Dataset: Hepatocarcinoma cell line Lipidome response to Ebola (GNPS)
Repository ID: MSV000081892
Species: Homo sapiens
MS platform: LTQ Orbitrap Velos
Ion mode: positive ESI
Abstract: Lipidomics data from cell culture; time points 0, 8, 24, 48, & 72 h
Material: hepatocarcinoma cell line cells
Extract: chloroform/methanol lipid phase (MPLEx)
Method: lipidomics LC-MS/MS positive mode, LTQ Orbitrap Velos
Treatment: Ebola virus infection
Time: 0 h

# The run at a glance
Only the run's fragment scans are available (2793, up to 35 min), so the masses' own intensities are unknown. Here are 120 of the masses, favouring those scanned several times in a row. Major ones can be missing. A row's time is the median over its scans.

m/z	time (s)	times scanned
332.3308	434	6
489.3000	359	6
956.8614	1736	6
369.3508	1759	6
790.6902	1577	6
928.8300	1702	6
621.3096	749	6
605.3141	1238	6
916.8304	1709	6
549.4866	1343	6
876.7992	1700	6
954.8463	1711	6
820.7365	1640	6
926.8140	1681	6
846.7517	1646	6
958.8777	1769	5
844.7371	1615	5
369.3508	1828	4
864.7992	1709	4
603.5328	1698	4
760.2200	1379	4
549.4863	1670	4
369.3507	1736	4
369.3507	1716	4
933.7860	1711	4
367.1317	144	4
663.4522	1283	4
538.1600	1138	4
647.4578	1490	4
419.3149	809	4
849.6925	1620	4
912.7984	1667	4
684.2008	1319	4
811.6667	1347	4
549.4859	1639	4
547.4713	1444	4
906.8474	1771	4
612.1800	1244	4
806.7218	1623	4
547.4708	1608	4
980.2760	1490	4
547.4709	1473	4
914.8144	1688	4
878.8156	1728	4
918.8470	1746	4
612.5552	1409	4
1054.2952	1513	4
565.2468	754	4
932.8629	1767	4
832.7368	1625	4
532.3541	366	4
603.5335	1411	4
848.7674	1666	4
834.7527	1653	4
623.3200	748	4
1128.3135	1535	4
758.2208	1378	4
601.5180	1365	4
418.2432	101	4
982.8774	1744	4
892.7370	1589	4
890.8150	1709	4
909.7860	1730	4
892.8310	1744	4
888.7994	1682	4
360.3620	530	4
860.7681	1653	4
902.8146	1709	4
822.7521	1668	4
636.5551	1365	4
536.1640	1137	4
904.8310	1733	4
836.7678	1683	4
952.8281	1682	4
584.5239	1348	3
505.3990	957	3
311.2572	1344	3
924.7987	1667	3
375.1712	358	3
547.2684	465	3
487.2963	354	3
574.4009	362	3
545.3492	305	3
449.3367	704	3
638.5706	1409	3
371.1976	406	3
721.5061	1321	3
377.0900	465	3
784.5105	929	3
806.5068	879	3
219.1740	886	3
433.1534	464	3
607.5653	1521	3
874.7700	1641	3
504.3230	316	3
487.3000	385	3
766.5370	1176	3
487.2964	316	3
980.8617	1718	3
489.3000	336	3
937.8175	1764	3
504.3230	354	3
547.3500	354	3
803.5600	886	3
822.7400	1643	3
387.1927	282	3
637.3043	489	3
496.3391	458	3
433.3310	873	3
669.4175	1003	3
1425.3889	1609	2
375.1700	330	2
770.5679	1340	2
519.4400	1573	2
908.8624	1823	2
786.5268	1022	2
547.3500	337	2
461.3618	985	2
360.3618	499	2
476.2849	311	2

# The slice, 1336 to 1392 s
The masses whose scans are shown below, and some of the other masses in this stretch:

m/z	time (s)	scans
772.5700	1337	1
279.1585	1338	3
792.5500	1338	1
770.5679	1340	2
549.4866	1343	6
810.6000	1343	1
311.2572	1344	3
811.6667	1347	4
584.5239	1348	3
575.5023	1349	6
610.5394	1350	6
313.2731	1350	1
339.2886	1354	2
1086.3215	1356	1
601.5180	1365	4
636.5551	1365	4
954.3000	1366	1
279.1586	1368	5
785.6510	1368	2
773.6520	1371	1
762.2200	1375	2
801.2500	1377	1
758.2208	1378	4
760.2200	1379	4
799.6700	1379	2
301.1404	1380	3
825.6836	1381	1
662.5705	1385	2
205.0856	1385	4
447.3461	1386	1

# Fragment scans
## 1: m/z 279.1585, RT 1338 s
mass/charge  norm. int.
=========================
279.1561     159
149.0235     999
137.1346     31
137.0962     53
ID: Ion C16H23O4+, likely [M+H]+ of C16H22O4; structure open. Class: Benzene and substituted derivatives.
Fragment ions: 137.0962 C9H13O+; 149.0235 C8H5O3+; 279.1561 C16H23O4+ precursor
Candidates for C16H22O4 [M+H]+, with the chance of each: Dibutyl phthalate, CCCCOC(=O)c1ccccc1C(=O)OCCCC, p=0.27; Octyl hydrogen phthalate, CCCCCCCCOC(=O)c1ccccc1C(=O)O, p=0.05; Diisobutyl phthalate, CC(C)COC(=O)c1ccccc1C(=O)OCC(C)C, p=0.04; not listed, p=0.64

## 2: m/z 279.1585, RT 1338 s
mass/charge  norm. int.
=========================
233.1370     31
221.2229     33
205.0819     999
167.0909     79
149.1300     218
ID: Composition C16H23O4+; not identified further. A better scan would help confirm this. Some main peaks are unassigned, so the spectrum may be mixed.

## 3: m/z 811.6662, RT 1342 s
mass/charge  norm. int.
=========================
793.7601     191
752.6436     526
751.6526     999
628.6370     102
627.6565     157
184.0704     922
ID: Ion formula probably C47H92N2O6P+.

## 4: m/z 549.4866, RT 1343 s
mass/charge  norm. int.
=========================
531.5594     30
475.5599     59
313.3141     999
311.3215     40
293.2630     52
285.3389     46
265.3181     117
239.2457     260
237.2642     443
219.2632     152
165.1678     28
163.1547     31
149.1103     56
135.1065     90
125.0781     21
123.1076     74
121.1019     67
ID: Composition C35H65O4+; not identified further. A better scan would help confirm this. Some main peaks are unassigned, so the spectrum may be mixed.

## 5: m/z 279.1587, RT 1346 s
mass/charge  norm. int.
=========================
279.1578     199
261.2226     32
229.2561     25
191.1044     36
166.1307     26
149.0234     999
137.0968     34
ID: Tentatively Dibutyl phthalate, CCCCOC(=O)c1ccccc1C(=O)OCCCC or a related isomer (C16H22O4, [M+H]+). Class: Benzene and substituted derivatives.
Fragment ions: 149.0234 C8H5O3+; 279.1578 C16H23O4+ precursor

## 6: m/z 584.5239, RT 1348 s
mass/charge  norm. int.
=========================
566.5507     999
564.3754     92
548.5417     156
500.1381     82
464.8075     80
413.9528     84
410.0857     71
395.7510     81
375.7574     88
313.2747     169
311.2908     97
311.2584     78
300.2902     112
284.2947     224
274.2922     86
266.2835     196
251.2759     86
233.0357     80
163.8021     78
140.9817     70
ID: Composition C35H70NO5+; not identified further.

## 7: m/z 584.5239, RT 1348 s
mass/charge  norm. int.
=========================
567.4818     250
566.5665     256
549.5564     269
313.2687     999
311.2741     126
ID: Ion formula probably C35H70NO5+. Some main peaks are unassigned, so the spectrum may be mixed.

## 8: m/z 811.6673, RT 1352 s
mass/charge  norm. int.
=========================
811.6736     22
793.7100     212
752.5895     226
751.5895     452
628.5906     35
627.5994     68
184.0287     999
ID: Tentatively the lipid SM 42:3;O2 (C47H91N2O6P, [M+H]+). A better scan would help confirm this.
Fragment ions: 184.0287 C8H9O3P+•; 751.5895 C44H82NO6P+•; 811.6736 C47H92N2O6P+ precursor

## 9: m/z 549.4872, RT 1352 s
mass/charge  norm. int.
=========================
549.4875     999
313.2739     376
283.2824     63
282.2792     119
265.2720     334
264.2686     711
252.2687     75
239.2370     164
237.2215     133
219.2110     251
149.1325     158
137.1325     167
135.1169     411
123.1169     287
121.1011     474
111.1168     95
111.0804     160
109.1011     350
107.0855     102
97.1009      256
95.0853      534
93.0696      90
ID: Composition C35H65O4+; not identified further. Class: Glycerolipids.
Fragment ions: 93.0696 C7H9+; 95.0853 C7H11+; 97.1009 C7H13+; 107.0855 C8H11+; 109.1011 C8H13+; 111.0804 C7H11O+; 111.1168 C8H15+; 121.1011 C9H13+; 123.1169 C9H15+; 135.1169 C10H15+; 137.1325 C10H17+; 149.1325 C11H17+; 219.2110 C16H27+; 237.2215 C16H29O+; 239.2370 C16H31O+; 313.2739 C19H37O3+; 549.4875 C35H65O4+ precursor

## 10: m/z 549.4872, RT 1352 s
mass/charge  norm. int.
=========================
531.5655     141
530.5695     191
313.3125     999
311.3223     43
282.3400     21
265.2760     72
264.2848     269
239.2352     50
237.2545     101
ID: Composition C35H65O4+; not identified further. A better scan would help confirm this.

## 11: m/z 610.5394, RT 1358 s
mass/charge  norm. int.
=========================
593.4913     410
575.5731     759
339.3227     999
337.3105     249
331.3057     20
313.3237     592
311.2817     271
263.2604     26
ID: Composition C37H72NO5+; not identified further. A better scan would help confirm this. Some main peaks are unassigned, so the spectrum may be mixed.

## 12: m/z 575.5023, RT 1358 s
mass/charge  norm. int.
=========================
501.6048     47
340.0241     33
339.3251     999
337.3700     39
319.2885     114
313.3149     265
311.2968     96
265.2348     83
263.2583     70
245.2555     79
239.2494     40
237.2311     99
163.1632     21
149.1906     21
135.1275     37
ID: Ion formula probably C37H67O4+.
Fragment ions: 339.3251 C22H43O2+

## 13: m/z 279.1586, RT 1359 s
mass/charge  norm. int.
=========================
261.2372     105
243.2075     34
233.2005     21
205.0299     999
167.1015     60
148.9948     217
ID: Composition C16H23O4+; not identified further. A better scan would help confirm this. Some main peaks are unassigned, so the spectrum may be mixed.

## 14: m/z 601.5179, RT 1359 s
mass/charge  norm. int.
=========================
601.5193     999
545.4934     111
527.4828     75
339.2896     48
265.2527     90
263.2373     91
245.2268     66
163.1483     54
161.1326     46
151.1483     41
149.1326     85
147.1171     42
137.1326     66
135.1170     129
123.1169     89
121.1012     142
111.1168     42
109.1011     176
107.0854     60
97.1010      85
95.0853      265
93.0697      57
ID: Ion formula probably C39H69O4+.
Fragment ions: 93.0697 C7H9+; 95.0853 C7H11+; 97.1010 C7H13+; 107.0854 C8H11+; 109.1011 C8H13+; 111.1168 C8H15+; 121.1012 C9H13+; 123.1169 C9H15+; 135.1170 C10H15+; 137.1326 C10H17+; 147.1171 C11H15+; 149.1326 C11H17+; 151.1483 C11H19+; 161.1326 C12H17+; 163.1483 C12H19+; 245.2268 C18H29+; 263.2373 C18H31O+; 265.2527 C18H33O+; 339.2896 C21H39O3+; 527.4828 C36H63O2+ (loss of C3H6O2); 545.4934 C36H65O3+ (loss of C3H4O); 601.5193 C39H69O4+ precursor

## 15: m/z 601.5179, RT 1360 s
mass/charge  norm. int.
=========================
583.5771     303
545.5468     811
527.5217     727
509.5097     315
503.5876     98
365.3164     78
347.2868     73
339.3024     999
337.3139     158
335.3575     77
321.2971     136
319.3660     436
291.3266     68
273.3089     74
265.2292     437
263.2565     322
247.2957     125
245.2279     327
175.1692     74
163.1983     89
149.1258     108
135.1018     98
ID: Ion formula probably C39H69O4+.

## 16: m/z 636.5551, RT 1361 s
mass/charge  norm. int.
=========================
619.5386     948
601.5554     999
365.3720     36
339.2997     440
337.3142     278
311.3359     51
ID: Reads as inorganic or metal-containing ion. A better scan would help confirm this.

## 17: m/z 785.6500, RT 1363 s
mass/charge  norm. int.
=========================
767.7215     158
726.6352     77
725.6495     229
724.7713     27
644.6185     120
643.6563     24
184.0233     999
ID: Ion formula probably C45H90N2O6P+. A better scan would help confirm this.

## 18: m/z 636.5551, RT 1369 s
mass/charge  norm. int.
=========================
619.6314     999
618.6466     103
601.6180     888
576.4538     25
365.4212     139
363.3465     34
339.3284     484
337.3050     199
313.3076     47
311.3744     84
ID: Composition C39H74NO5+; not identified further. A better scan would help confirm this. Some main peaks are unassigned, so the spectrum may be mixed.

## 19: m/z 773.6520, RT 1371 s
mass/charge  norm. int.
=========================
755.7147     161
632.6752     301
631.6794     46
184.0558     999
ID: Ion formula probably C44H90N2O6P+. A better scan would help confirm this. Some main peaks are unassigned, so the spectrum may be mixed.

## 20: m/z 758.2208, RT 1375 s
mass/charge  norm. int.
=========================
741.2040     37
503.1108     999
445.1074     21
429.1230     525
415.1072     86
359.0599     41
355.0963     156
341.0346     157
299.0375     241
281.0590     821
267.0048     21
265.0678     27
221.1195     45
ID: Reads as siloxane background ion. A better scan would help confirm this.

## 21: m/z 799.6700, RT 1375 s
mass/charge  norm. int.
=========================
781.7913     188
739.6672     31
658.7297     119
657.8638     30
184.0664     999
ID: Ion formula probably C46H92N2O6P+. A better scan would help confirm this.

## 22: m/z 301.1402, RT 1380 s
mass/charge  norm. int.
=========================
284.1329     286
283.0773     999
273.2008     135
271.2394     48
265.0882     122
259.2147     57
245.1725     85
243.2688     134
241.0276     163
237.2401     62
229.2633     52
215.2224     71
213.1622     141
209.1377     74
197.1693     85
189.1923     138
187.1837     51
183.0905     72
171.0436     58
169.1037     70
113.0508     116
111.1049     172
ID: Composition C16H22NaO4+; not identified further. This ion alone may not settle the call. Some main peaks are unassigned, so the spectrum may be mixed.

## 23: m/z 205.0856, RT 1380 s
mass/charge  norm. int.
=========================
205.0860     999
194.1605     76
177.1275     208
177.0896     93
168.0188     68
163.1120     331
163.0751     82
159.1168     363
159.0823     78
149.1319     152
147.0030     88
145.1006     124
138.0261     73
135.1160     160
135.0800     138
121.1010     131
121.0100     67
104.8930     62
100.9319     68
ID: Composition C12H13O3+; not identified further. A better scan would help confirm this.

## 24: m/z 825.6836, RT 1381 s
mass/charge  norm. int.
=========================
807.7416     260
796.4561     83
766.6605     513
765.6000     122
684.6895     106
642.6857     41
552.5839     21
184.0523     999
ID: Tentatively the lipid SM 43:3;O2 (C48H93N2O6P, [M+H]+). A better scan would help confirm this.
Fragment ions: 765.6000 C45H84NO6P+•

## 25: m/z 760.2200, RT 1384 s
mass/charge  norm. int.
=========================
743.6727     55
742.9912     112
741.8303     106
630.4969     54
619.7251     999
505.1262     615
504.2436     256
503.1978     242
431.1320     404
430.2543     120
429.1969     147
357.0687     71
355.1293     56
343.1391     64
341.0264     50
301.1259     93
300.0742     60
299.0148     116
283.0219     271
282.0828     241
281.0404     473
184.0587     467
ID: Reads as siloxane background ion. A better scan would help confirm this.

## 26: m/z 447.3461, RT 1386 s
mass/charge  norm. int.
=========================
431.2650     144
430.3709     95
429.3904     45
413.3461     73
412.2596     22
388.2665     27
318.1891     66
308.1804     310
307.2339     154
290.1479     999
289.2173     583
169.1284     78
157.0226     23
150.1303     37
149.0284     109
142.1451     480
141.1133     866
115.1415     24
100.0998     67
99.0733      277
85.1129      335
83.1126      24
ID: Ion formula probably C28H47O4+. Some main peaks are unassigned, so the spectrum may be mixed.

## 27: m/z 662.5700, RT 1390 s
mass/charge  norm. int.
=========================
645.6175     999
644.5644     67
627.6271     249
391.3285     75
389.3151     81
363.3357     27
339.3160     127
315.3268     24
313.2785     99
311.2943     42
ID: Ion formula probably C41H76NO5+. Some main peaks are unassigned, so the spectrum may be mixed.

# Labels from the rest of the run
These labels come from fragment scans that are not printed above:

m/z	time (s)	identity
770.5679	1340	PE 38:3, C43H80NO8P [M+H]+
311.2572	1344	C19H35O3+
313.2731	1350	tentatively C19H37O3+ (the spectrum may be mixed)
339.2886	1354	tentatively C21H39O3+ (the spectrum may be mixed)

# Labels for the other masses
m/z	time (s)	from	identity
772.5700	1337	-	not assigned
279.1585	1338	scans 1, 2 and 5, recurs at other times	tentatively Dibutyl phthalate or an isomer, C16H22O4 [M+H]+, usually a lab contaminant (perhaps background, or a peak's tail)
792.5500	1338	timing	probably [M+Na]+ of the molecule that gives 770.5679 (PE 38:3)
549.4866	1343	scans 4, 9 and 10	probably C35H65O4+ (the spectrum may be mixed)
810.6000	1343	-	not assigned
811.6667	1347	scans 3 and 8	tentatively SM 42:3;O2, C47H91N2O6P [M+H]+
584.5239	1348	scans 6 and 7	probably C35H70NO5+
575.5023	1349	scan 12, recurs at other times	tentatively C37H67O4+ (perhaps background, or a peak's tail)
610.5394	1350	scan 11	probably C37H72NO5+ (the spectrum may be mixed)
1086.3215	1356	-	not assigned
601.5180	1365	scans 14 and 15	tentatively C39H69O4+
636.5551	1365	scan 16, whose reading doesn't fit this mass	not assigned
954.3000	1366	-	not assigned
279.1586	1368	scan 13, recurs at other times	probably C16H23O4+ (the spectrum may be mixed) (perhaps background, or a peak's tail)
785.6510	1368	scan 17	tentatively C45H90N2O6P+
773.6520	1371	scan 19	tentatively C44H90N2O6P+ (the spectrum may be mixed)
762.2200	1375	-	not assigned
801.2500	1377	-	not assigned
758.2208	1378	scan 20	probably a siloxane background ion
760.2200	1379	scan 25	probably a siloxane background ion
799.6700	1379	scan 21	tentatively C46H92N2O6P+
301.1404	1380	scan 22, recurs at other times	probably C16H22NaO4+ (the spectrum may be mixed) (perhaps background, or a peak's tail)
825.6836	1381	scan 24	tentatively SM 43:3;O2, C48H93N2O6P [M+H]+
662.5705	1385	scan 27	tentatively C41H76NO5+ (the spectrum may be mixed)
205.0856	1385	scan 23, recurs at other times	probably C12H13O3+ (perhaps background, or a peak's tail)
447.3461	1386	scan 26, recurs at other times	tentatively C28H47O4+ (the spectrum may be mixed) (perhaps background, or a peak's tail)

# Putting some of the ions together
- At 1340 s, 2 masses probably come from one molecule, PE 38:3 (C43H80NO8P): 770.5679 [M+H]+ and 792.5500 [M+Na]+.